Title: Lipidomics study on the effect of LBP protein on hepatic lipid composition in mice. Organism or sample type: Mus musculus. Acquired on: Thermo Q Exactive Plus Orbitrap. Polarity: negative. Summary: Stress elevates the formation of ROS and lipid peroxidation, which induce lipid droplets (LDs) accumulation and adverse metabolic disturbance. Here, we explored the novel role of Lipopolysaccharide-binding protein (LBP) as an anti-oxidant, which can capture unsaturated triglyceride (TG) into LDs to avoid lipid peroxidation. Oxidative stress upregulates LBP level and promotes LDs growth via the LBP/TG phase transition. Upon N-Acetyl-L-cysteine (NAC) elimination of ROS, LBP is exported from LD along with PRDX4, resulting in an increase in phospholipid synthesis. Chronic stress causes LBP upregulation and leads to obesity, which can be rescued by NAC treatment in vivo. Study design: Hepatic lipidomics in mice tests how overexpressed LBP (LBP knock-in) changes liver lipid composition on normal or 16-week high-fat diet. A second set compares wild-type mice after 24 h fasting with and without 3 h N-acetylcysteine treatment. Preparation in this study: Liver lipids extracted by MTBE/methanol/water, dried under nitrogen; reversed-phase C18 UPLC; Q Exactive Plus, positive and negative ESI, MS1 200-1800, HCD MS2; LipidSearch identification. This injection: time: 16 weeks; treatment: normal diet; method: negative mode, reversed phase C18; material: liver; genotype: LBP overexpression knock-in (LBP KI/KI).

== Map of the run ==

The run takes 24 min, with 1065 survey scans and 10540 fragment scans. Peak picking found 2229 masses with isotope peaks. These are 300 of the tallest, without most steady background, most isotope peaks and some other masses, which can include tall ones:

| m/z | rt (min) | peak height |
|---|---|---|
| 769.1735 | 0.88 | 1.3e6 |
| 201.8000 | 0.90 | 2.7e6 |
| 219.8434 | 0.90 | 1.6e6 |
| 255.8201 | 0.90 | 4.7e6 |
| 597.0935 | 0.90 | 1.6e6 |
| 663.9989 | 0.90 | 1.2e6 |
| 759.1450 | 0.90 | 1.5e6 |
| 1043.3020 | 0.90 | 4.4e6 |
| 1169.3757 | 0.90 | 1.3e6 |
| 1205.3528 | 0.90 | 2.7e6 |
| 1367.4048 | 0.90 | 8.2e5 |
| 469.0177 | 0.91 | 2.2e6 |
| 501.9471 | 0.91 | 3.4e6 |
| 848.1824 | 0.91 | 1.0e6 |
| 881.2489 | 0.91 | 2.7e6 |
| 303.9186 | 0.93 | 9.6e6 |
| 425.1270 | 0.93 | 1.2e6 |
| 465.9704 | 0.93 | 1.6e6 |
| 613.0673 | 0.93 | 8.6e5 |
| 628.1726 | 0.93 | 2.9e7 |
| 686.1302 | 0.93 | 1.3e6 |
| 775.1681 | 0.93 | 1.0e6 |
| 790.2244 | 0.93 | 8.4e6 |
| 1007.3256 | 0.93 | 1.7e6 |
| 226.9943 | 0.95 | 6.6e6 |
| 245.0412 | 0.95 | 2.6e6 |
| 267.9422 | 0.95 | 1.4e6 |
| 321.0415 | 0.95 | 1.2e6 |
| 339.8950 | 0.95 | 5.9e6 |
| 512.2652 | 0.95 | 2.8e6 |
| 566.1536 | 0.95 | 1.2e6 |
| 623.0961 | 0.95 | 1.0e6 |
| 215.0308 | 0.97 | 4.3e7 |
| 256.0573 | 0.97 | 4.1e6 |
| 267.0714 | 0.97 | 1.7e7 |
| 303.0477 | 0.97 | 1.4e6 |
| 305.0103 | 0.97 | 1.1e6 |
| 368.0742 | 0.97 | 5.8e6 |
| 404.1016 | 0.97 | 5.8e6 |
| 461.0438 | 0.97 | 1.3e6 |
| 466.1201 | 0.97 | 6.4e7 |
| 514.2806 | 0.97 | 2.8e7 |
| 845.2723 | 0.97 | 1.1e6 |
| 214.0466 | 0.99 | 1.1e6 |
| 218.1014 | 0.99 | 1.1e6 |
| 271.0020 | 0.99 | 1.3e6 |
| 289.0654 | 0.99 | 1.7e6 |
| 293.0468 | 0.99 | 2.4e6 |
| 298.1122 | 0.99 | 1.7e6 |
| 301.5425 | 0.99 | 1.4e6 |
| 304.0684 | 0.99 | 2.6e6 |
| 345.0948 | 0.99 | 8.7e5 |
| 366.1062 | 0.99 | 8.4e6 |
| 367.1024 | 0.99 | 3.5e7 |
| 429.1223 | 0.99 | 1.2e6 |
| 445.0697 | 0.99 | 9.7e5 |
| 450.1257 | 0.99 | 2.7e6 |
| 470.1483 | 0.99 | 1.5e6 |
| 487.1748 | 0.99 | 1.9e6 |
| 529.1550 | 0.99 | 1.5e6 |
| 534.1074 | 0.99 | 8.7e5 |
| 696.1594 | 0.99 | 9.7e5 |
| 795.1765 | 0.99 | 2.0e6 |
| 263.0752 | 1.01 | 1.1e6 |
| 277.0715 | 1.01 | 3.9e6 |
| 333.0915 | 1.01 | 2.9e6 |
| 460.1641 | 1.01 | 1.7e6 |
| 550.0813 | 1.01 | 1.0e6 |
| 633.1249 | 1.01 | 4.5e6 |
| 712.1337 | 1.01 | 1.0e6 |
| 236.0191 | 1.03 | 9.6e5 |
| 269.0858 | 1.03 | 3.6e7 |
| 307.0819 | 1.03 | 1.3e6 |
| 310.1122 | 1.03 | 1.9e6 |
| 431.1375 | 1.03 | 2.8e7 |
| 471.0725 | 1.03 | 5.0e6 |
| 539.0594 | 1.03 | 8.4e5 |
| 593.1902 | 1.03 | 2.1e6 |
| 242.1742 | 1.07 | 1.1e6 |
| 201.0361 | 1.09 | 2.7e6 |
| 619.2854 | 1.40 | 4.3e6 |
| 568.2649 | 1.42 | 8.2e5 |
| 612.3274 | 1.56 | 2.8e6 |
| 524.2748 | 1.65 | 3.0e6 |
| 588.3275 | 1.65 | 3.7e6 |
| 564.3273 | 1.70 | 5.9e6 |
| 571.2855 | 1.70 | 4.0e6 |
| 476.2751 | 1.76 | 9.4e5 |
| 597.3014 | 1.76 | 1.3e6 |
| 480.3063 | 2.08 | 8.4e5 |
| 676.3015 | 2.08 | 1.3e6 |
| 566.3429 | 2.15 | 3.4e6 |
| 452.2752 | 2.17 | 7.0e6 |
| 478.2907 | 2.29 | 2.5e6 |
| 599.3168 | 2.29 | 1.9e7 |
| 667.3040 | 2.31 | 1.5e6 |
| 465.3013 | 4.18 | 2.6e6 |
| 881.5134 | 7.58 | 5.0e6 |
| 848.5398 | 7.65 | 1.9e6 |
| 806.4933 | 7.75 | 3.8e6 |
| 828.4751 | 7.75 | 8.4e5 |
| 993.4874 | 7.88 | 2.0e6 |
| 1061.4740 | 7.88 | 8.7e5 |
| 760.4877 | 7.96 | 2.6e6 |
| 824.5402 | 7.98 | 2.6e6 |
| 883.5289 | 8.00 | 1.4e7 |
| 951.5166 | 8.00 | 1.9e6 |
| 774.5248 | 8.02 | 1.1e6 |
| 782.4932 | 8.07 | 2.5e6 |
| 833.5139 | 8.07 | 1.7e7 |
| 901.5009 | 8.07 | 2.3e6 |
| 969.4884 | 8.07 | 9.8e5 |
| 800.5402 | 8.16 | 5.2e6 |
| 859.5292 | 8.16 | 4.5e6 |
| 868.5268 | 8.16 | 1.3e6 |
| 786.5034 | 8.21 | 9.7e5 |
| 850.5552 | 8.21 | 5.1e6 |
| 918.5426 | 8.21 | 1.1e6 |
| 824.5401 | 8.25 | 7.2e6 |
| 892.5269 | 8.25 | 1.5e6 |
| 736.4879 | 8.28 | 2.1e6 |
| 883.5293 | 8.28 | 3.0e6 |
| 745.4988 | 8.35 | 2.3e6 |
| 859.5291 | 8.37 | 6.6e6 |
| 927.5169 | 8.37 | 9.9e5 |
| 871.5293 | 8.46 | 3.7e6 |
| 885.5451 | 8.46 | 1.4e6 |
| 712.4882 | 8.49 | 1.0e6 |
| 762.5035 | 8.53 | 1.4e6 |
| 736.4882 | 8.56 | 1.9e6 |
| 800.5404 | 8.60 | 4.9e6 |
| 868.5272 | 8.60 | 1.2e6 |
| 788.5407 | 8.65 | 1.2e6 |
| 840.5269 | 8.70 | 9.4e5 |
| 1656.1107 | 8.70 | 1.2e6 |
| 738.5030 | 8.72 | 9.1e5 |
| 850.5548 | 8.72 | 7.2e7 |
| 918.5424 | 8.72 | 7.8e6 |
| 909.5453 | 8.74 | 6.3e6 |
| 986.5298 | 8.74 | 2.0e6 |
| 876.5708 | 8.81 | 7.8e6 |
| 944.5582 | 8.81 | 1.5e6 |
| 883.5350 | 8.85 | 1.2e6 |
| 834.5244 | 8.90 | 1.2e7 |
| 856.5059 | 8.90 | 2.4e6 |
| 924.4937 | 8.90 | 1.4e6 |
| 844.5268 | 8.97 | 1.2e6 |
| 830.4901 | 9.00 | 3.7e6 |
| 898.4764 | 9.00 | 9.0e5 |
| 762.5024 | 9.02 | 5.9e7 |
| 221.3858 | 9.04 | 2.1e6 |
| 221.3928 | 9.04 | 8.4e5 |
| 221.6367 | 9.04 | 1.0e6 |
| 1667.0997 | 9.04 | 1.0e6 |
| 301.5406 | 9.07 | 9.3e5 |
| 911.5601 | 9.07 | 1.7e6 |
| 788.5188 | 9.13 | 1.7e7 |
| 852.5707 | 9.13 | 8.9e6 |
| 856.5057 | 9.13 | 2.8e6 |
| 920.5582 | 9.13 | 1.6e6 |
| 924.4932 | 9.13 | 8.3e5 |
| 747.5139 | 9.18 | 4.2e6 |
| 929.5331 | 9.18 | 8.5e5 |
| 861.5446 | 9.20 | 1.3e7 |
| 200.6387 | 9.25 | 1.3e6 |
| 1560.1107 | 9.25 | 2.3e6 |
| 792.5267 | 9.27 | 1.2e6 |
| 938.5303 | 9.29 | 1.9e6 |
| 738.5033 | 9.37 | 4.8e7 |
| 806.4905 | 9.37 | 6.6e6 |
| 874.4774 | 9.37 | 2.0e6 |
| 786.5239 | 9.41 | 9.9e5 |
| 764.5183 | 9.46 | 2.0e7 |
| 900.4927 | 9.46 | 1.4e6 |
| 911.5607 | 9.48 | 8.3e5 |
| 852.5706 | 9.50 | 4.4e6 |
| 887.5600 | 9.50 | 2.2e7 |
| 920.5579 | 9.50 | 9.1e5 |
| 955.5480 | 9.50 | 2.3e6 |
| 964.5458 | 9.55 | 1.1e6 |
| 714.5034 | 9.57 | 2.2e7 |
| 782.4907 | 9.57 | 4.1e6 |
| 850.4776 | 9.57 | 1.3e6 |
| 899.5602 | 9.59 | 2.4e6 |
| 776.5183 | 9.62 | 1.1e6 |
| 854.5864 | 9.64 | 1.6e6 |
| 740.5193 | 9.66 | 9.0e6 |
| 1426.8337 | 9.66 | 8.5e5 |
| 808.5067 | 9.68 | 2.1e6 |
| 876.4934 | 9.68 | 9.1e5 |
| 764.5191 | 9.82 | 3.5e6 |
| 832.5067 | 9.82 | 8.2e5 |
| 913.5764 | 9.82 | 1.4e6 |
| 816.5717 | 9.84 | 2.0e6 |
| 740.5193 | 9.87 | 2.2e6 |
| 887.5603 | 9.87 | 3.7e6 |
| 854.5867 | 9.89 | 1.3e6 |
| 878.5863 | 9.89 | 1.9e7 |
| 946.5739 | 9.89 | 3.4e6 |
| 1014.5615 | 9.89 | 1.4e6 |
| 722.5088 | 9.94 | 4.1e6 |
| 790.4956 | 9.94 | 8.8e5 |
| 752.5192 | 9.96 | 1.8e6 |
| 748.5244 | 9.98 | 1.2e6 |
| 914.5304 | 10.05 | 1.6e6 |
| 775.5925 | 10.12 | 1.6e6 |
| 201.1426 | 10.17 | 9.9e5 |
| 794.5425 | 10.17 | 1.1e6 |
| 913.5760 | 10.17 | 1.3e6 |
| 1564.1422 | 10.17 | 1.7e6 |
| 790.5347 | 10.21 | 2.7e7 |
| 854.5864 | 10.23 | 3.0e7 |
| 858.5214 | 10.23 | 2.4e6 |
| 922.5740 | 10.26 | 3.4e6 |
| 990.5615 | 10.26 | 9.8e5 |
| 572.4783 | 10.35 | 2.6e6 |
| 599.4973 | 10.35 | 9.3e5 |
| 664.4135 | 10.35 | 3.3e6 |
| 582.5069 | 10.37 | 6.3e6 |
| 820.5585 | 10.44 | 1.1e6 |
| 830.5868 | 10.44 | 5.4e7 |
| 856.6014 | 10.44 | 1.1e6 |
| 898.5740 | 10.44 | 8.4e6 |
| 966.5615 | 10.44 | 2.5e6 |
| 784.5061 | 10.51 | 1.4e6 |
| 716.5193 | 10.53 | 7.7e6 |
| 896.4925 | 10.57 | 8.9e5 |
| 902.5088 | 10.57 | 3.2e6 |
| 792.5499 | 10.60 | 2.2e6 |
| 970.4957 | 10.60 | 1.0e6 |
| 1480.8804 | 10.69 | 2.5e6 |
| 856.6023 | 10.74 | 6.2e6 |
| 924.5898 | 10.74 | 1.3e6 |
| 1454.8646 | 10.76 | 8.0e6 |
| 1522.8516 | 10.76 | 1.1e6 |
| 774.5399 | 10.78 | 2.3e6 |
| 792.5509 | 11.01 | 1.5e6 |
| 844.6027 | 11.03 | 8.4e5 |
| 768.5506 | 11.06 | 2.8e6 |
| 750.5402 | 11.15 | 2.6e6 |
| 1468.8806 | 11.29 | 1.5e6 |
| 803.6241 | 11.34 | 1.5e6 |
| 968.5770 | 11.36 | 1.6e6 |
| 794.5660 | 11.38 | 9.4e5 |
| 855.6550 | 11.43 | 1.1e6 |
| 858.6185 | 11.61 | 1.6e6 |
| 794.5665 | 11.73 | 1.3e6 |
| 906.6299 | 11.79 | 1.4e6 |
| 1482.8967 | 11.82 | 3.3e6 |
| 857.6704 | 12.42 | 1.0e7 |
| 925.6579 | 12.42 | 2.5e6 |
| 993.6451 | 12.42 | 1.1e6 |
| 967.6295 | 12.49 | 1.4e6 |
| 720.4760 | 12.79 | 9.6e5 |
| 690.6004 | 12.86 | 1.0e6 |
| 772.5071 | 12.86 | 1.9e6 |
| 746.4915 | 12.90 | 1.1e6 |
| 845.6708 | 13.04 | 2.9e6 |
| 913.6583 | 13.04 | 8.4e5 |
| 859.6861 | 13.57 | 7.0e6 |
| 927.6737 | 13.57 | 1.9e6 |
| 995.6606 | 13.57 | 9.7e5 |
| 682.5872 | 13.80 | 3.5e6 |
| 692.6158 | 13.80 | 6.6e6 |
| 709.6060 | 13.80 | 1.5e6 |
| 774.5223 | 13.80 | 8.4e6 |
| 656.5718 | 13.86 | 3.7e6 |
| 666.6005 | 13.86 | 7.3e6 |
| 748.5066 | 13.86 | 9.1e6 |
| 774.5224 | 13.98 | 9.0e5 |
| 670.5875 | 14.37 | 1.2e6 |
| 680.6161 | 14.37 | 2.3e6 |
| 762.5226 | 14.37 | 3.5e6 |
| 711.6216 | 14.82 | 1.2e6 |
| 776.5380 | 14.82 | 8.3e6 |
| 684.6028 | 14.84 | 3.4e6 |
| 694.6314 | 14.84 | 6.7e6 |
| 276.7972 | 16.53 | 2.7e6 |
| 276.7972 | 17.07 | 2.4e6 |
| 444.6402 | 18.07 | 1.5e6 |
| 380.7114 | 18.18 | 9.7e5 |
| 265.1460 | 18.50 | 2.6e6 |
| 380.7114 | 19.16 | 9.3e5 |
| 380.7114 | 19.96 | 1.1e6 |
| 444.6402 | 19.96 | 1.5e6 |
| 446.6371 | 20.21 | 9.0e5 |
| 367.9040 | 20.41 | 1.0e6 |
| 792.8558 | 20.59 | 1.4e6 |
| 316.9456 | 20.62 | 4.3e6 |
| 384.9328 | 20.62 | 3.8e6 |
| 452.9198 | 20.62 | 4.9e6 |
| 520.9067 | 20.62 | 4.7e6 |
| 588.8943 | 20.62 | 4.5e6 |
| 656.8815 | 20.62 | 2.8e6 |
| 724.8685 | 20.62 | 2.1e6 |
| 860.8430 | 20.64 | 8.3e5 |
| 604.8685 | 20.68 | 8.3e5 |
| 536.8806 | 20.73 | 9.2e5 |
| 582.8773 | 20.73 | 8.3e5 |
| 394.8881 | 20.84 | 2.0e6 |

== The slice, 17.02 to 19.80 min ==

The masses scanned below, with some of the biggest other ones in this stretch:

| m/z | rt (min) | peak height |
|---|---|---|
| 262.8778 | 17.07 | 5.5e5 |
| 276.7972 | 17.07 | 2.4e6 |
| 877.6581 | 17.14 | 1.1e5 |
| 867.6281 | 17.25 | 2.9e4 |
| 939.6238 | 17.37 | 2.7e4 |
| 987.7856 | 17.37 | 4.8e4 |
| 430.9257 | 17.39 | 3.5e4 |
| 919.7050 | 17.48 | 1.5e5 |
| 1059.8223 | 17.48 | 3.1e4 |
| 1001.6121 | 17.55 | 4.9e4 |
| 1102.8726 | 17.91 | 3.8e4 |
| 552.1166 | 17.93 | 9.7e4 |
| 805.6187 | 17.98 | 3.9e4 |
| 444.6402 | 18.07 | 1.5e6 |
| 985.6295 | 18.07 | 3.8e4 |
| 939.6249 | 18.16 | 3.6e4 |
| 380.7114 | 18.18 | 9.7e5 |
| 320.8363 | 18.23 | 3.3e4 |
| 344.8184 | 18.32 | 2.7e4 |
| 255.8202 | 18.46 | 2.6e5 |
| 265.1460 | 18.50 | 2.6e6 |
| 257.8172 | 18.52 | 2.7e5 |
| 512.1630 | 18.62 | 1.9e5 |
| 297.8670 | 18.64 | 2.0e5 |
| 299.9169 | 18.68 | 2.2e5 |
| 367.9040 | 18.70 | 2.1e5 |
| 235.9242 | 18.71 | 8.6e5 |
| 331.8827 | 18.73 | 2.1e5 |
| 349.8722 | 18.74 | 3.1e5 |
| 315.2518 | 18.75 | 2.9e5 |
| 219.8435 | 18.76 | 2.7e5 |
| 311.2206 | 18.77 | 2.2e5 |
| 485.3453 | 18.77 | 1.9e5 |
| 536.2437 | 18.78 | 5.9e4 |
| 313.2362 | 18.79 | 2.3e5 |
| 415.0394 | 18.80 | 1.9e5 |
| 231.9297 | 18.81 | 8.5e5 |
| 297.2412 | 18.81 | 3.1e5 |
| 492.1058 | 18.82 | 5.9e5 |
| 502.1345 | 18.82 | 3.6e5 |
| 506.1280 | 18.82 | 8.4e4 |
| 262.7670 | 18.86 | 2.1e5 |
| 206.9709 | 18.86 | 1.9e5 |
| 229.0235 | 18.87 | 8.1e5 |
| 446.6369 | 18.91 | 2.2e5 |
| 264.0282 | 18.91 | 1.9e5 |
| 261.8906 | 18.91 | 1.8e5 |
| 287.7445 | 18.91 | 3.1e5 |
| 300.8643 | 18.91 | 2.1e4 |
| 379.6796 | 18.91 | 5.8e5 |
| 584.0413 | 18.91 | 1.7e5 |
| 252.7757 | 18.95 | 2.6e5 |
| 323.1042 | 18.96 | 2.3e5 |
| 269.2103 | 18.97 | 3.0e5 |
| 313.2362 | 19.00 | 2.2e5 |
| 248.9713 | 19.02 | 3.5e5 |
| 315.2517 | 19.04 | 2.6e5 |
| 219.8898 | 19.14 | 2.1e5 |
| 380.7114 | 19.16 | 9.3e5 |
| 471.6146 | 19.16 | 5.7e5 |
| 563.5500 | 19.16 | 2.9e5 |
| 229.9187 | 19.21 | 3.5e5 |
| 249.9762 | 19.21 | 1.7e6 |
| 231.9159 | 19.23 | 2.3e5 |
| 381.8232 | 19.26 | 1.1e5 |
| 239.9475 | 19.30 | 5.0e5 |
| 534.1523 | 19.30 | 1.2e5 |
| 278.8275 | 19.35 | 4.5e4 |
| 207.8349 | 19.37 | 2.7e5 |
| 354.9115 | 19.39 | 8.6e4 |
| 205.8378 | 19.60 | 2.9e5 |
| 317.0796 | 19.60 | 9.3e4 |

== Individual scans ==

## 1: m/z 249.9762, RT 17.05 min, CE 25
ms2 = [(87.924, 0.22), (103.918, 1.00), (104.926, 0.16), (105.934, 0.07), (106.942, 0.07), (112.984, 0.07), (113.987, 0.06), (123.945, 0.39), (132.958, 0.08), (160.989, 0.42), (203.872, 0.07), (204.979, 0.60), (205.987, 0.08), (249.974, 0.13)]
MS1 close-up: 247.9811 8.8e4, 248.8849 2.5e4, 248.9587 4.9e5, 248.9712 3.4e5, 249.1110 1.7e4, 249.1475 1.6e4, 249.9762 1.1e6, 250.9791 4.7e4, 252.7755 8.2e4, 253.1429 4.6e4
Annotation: Likely inorganic or metal-containing ion.

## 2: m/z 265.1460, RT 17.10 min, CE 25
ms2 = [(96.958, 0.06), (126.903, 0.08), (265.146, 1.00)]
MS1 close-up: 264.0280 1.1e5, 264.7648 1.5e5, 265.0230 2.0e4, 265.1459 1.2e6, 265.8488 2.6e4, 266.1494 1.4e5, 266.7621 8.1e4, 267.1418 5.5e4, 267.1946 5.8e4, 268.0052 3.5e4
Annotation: Best ion formula, uncertain: C12H25O4S-.

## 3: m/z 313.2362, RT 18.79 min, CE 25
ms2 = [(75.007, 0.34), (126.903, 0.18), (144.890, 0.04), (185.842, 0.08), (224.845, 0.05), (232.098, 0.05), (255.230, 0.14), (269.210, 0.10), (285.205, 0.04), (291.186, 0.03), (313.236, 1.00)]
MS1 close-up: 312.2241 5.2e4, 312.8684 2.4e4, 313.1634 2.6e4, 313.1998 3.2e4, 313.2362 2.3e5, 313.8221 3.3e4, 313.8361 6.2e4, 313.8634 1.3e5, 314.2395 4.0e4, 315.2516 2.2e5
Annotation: Best ion formula, uncertain: C18H33O4-. This scan alone may not settle the call.

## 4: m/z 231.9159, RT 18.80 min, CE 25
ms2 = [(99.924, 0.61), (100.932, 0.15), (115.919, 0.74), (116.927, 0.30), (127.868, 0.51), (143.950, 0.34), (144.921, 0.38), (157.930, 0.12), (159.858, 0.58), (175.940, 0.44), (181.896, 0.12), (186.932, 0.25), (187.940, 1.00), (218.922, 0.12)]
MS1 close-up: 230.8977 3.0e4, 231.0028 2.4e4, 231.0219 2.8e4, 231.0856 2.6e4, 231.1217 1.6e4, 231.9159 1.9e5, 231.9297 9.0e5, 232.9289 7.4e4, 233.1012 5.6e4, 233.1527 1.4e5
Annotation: Likely inorganic or metal-containing ion. The spectrum may be mixed.

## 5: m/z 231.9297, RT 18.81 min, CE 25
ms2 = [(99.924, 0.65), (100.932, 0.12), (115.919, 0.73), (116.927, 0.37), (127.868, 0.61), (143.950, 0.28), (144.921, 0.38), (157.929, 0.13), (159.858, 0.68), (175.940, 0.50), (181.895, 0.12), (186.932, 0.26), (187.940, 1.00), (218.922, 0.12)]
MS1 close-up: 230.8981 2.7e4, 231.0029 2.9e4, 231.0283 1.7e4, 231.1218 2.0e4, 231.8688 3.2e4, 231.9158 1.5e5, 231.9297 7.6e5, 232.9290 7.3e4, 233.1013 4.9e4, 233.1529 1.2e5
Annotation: Likely inorganic or metal-containing ion.

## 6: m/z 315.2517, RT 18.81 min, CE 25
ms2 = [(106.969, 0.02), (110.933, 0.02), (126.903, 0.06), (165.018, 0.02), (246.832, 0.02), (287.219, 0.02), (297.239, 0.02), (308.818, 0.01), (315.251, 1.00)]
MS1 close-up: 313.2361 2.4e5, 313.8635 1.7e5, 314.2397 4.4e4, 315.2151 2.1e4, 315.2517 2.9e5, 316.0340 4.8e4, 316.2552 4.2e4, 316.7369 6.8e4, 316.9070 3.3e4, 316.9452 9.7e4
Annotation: Best ion formula, uncertain: C18H35O4-. This scan alone may not settle the call.

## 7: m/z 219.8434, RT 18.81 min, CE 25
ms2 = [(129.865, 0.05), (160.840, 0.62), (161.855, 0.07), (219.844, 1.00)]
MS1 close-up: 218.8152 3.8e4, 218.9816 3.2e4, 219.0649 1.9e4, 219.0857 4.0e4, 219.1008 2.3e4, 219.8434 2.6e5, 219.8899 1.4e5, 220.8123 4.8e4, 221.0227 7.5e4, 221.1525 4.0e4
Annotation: Likely inorganic or metal-containing ion. This scan alone may not settle the call.

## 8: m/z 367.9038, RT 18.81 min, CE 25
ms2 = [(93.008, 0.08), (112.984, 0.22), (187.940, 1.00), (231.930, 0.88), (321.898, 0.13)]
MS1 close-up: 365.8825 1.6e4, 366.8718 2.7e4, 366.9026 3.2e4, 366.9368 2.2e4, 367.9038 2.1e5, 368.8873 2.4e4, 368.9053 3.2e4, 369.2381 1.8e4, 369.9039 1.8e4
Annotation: Likely inorganic or metal-containing ion.

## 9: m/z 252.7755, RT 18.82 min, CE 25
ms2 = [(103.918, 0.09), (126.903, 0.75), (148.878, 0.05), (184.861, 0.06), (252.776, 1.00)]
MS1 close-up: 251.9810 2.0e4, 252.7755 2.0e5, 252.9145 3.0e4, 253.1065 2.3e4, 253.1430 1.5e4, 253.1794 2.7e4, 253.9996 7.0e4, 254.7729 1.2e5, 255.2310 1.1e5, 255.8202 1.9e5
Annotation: Likely inorganic or metal-containing ion.

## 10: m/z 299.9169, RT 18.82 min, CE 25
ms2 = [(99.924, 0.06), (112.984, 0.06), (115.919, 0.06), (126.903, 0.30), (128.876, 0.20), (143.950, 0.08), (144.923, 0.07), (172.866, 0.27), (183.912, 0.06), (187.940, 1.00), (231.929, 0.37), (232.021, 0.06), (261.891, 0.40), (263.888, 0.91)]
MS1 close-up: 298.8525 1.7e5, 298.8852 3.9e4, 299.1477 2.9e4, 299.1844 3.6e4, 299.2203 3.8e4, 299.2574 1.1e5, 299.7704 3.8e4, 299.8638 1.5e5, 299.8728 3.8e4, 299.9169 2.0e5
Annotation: Likely inorganic or metal-containing ion. The spectrum may be mixed.

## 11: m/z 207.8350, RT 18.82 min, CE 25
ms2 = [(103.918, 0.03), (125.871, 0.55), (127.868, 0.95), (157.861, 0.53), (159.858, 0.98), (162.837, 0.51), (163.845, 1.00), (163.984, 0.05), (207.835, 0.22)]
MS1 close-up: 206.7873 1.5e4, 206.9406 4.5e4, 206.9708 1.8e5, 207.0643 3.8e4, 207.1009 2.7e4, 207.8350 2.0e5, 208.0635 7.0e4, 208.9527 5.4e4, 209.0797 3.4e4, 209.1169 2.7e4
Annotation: Likely inorganic or metal-containing ion.

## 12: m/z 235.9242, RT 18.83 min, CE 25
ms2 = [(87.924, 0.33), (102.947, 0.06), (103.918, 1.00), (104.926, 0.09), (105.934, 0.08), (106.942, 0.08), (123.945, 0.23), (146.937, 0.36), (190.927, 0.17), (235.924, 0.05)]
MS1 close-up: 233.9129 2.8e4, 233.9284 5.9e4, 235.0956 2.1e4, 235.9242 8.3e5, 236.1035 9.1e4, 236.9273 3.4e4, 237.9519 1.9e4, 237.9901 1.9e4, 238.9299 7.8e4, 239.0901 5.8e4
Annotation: Likely inorganic or metal-containing ion.

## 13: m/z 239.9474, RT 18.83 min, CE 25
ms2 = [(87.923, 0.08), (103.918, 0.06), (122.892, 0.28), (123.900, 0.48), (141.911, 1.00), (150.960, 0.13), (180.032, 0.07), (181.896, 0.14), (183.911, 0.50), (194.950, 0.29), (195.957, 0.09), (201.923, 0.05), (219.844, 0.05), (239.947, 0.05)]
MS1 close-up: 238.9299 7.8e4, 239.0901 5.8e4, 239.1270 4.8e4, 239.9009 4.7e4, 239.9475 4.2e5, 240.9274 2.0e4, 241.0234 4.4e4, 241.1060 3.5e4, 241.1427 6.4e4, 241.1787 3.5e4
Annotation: Likely inorganic or metal-containing ion.

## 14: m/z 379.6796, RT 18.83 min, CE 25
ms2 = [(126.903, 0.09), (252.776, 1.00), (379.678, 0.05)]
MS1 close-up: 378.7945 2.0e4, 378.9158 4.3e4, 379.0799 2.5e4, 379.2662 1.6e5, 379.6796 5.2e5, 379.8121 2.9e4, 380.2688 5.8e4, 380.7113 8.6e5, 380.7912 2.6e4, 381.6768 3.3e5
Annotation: Likely inorganic or metal-containing ion.

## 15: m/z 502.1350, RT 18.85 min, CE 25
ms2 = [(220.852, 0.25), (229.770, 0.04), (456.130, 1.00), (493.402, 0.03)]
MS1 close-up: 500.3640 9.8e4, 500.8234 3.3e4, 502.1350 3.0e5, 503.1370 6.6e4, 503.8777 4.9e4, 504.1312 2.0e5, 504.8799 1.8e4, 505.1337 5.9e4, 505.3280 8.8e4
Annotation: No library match. Candidate ion formulas, none certain: C21H28NO11S-, score 0.15. Losses from the precursor: CH2O2 to 456.130.

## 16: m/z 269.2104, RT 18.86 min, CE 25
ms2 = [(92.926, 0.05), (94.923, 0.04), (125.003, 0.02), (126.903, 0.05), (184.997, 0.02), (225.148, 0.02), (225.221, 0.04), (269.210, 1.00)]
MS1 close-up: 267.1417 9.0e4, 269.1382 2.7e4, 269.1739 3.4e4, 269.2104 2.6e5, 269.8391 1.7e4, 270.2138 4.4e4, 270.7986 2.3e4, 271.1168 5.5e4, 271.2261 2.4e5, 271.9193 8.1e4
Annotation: Best ion formula, uncertain: C16H29O3-.

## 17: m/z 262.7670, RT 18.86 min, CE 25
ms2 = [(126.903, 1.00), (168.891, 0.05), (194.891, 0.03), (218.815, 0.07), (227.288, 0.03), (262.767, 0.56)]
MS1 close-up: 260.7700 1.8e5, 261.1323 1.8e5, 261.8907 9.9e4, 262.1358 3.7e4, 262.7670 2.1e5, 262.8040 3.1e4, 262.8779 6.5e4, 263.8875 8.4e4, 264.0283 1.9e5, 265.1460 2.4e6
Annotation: Likely inorganic or metal-containing ion.

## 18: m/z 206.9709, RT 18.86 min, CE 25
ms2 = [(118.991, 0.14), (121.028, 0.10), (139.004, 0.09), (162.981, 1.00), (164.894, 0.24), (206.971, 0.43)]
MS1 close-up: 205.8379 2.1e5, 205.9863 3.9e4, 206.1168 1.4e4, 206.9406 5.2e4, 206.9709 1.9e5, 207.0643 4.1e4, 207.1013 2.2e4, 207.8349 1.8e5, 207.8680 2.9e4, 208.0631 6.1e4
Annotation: Likely inorganic or metal-containing ion.

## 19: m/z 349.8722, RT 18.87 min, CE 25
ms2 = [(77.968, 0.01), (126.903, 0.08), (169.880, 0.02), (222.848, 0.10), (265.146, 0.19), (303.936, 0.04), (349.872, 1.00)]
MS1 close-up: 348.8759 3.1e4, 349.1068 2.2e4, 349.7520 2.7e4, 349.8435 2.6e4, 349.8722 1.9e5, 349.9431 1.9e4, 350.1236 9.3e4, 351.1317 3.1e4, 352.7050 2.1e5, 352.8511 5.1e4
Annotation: Likely inorganic or metal-containing ion.

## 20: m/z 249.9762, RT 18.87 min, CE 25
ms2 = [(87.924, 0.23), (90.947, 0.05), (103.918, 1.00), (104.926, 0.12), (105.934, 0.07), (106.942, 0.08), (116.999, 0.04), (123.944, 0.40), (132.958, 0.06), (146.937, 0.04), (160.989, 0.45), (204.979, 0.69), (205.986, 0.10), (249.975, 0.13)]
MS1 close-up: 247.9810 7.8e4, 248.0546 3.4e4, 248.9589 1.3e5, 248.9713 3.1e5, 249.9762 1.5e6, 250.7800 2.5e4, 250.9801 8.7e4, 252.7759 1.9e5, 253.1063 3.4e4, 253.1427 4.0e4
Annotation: Likely inorganic or metal-containing ion.

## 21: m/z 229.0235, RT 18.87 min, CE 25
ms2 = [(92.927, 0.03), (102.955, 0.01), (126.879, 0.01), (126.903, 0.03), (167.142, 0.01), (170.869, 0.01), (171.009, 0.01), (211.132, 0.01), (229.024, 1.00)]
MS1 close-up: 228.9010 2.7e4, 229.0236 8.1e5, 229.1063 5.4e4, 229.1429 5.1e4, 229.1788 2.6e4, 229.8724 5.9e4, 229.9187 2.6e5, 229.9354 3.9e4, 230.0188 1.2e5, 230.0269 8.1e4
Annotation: Likely inorganic or metal-containing ion.

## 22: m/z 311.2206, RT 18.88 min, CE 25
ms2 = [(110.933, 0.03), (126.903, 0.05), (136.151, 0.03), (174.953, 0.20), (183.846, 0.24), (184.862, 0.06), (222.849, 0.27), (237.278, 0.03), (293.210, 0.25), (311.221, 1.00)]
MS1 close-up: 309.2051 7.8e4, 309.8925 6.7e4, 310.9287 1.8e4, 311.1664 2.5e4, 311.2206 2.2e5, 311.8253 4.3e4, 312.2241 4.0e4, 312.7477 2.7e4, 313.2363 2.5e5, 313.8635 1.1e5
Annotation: Best ion formula, uncertain: C18H31O4-.

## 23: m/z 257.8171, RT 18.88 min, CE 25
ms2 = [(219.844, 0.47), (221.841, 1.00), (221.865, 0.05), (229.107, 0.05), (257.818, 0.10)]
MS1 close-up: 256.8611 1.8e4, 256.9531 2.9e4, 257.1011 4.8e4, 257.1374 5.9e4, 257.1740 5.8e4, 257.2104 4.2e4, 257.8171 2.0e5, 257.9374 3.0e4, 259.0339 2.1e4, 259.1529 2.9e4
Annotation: Likely inorganic or metal-containing ion. This scan alone may not settle the call.

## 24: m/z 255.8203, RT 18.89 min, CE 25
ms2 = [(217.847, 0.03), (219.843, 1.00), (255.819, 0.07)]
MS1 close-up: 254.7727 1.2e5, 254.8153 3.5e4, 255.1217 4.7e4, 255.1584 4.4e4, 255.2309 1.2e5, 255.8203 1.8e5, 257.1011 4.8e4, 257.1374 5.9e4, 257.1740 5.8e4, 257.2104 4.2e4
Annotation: Likely inorganic or metal-containing ion.

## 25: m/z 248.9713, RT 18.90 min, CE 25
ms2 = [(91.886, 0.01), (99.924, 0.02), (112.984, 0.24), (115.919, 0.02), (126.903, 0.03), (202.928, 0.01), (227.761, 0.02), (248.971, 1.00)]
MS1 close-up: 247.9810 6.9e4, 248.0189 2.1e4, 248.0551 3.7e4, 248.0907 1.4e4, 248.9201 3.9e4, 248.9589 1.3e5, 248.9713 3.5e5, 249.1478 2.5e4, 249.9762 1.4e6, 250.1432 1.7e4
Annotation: Likely inorganic or metal-containing ion.

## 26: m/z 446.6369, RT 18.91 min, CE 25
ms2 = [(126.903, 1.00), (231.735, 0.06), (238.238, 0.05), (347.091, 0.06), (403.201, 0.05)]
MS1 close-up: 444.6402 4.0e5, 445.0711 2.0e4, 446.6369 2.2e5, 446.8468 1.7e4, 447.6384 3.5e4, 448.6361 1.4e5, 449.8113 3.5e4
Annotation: Likely inorganic or metal-containing ion.

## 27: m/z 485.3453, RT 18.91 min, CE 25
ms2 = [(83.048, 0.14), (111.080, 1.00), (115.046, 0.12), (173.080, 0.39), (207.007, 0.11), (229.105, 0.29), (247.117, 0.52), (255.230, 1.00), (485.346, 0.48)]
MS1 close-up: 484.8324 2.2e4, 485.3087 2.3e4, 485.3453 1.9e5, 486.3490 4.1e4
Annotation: Composition C27H49O7-; not identified further. Much of the strong signal is not assigned to this ion.

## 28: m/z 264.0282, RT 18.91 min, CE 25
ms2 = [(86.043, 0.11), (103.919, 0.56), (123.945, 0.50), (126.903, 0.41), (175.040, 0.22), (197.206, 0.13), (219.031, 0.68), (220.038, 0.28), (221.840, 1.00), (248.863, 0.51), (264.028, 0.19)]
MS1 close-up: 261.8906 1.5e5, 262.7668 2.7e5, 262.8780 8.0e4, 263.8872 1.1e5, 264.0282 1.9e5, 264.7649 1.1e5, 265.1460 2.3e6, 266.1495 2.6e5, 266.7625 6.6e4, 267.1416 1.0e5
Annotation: Likely inorganic or metal-containing ion.

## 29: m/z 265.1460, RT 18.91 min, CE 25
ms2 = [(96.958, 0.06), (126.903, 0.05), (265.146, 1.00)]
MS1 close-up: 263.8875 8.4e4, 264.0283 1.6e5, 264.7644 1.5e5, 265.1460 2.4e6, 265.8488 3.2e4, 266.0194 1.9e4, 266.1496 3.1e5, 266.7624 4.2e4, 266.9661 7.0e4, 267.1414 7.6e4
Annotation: Likely inorganic or metal-containing ion.

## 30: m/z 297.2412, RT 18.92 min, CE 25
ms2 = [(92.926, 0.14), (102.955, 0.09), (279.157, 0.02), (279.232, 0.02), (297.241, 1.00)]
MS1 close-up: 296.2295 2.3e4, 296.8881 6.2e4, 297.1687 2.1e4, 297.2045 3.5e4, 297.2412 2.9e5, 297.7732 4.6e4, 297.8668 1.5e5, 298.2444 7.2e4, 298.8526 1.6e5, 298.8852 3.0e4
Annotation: Likely inorganic or metal-containing ion.

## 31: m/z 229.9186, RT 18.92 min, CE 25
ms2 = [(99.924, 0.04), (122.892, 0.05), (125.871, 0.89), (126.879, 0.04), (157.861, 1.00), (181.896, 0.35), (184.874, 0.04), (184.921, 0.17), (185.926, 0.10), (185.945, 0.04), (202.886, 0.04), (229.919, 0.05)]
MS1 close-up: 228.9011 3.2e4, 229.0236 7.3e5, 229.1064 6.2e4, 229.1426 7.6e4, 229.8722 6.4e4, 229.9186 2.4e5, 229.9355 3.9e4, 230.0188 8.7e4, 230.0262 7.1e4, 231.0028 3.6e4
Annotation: Likely inorganic or metal-containing ion. The spectrum may be mixed.

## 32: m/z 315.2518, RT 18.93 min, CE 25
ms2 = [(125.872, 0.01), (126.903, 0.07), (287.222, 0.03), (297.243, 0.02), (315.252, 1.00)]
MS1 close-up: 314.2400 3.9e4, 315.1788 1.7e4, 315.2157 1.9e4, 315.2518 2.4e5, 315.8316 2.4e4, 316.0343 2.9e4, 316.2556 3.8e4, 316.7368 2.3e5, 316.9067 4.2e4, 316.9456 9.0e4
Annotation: Best ion formula, uncertain: C18H35O4-. This scan alone may not settle the call.

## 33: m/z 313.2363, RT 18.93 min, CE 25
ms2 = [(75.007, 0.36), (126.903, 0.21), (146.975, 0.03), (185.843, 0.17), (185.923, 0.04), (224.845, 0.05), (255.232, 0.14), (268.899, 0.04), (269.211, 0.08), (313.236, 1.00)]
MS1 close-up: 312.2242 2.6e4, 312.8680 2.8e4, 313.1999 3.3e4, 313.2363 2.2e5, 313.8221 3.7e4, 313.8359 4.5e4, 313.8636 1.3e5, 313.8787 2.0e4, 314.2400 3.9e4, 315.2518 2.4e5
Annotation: Best ion formula, uncertain: C18H33O4-. This scan alone may not settle the call.

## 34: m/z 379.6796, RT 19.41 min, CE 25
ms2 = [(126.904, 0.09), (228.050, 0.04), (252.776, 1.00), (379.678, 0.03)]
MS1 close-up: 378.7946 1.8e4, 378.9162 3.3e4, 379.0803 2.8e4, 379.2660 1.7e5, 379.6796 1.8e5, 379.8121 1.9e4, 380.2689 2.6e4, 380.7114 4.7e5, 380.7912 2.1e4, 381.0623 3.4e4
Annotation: Likely inorganic or metal-containing ion.

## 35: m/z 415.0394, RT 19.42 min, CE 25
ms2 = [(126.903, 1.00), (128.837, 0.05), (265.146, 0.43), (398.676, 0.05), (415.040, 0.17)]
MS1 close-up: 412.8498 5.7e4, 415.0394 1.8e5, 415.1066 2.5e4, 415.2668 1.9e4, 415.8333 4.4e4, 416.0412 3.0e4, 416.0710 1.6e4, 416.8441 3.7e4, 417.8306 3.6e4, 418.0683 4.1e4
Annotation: Likely inorganic or metal-containing ion.

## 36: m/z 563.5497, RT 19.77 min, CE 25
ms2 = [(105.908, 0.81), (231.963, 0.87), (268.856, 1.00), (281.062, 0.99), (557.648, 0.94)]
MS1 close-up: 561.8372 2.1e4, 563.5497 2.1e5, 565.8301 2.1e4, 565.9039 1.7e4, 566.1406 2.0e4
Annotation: Likely inorganic or metal-containing ion.

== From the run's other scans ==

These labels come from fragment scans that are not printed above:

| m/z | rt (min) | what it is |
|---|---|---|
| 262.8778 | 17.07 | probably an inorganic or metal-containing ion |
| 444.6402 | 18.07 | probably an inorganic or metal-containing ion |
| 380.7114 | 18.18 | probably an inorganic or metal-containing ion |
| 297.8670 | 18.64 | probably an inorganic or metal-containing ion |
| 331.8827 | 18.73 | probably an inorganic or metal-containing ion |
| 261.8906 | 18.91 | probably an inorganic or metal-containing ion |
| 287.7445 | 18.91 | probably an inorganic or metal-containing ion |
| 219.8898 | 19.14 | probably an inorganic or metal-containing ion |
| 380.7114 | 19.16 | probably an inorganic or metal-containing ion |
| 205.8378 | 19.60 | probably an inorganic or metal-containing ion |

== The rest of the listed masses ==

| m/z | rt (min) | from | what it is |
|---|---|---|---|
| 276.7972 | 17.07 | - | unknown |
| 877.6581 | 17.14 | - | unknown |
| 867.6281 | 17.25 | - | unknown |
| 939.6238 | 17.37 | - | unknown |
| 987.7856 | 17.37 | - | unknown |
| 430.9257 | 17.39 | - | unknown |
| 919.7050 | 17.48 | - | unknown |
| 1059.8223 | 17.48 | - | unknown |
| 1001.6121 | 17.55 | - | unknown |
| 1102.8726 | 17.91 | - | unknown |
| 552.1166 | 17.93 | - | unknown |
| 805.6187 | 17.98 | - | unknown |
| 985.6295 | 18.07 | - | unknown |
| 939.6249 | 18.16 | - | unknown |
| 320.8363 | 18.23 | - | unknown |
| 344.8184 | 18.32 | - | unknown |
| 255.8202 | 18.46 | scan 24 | probably an inorganic or metal-containing ion |
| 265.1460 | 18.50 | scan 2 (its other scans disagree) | tentatively C12H25O4S- |
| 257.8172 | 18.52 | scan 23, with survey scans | probably an isotope peak of 255.8202 |
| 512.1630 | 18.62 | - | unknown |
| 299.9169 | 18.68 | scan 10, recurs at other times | probably an inorganic or metal-containing ion (perhaps background, or a peak's tail) |
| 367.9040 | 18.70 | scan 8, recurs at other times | probably an inorganic or metal-containing ion (perhaps background, or a peak's tail) |
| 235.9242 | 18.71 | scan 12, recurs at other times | probably an inorganic or metal-containing ion (perhaps background, or a peak's tail) |
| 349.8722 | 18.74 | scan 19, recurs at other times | probably an inorganic or metal-containing ion (perhaps background, or a peak's tail) |
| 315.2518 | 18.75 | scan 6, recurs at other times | tentatively C18H35O4- (perhaps background, or a peak's tail) |
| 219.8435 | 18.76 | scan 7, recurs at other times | probably an inorganic or metal-containing ion (perhaps background, or a peak's tail) |
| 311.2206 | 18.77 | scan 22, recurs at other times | tentatively C18H31O4- (perhaps background, or a peak's tail) |
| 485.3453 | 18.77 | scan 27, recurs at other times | probably C27H49O7- (the spectrum may be mixed) (perhaps background, or a peak's tail) |
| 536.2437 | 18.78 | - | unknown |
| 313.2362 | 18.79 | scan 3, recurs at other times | tentatively C18H33O4- (perhaps background, or a peak's tail) |
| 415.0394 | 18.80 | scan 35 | probably an inorganic or metal-containing ion |
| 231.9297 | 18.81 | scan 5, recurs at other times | probably an inorganic or metal-containing ion (perhaps background, or a peak's tail) |
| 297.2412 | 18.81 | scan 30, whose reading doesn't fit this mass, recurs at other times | unknown (perhaps background, or a peak's tail) |
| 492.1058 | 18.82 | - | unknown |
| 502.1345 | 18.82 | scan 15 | unknown |
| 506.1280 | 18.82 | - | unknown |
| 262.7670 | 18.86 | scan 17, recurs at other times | probably an inorganic or metal-containing ion (perhaps background, or a peak's tail) |
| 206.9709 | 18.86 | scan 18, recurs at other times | probably an inorganic or metal-containing ion (perhaps background, or a peak's tail) |
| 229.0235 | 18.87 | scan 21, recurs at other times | probably an inorganic or metal-containing ion (perhaps background, or a peak's tail) |
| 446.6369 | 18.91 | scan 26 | probably an inorganic or metal-containing ion |
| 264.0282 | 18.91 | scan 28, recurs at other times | probably an inorganic or metal-containing ion (perhaps background, or a peak's tail) |
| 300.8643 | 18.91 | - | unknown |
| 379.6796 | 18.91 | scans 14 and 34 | probably an inorganic or metal-containing ion |
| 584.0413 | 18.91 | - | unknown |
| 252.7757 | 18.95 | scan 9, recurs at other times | probably an inorganic or metal-containing ion (perhaps background, or a peak's tail) |
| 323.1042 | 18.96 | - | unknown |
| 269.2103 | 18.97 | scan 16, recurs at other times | tentatively C16H29O3- (perhaps background, or a peak's tail) |
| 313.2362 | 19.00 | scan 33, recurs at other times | tentatively C18H33O4- (perhaps background, or a peak's tail) |
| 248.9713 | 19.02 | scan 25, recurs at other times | probably an inorganic or metal-containing ion (perhaps background, or a peak's tail) |
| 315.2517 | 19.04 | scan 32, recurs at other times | tentatively C18H35O4- (perhaps background, or a peak's tail) |
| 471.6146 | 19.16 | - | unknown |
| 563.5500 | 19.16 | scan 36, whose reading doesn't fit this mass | unknown |
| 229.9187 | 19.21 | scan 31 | probably an inorganic or metal-containing ion |
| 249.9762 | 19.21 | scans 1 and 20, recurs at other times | probably an inorganic or metal-containing ion (perhaps background, or a peak's tail) |
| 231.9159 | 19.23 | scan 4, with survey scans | probably an isotope peak of 229.9187 |
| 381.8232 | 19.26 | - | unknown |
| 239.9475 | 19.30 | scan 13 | probably an inorganic or metal-containing ion |
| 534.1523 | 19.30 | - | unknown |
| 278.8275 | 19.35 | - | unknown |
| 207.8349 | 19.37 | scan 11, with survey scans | probably an isotope peak of 205.8378 |
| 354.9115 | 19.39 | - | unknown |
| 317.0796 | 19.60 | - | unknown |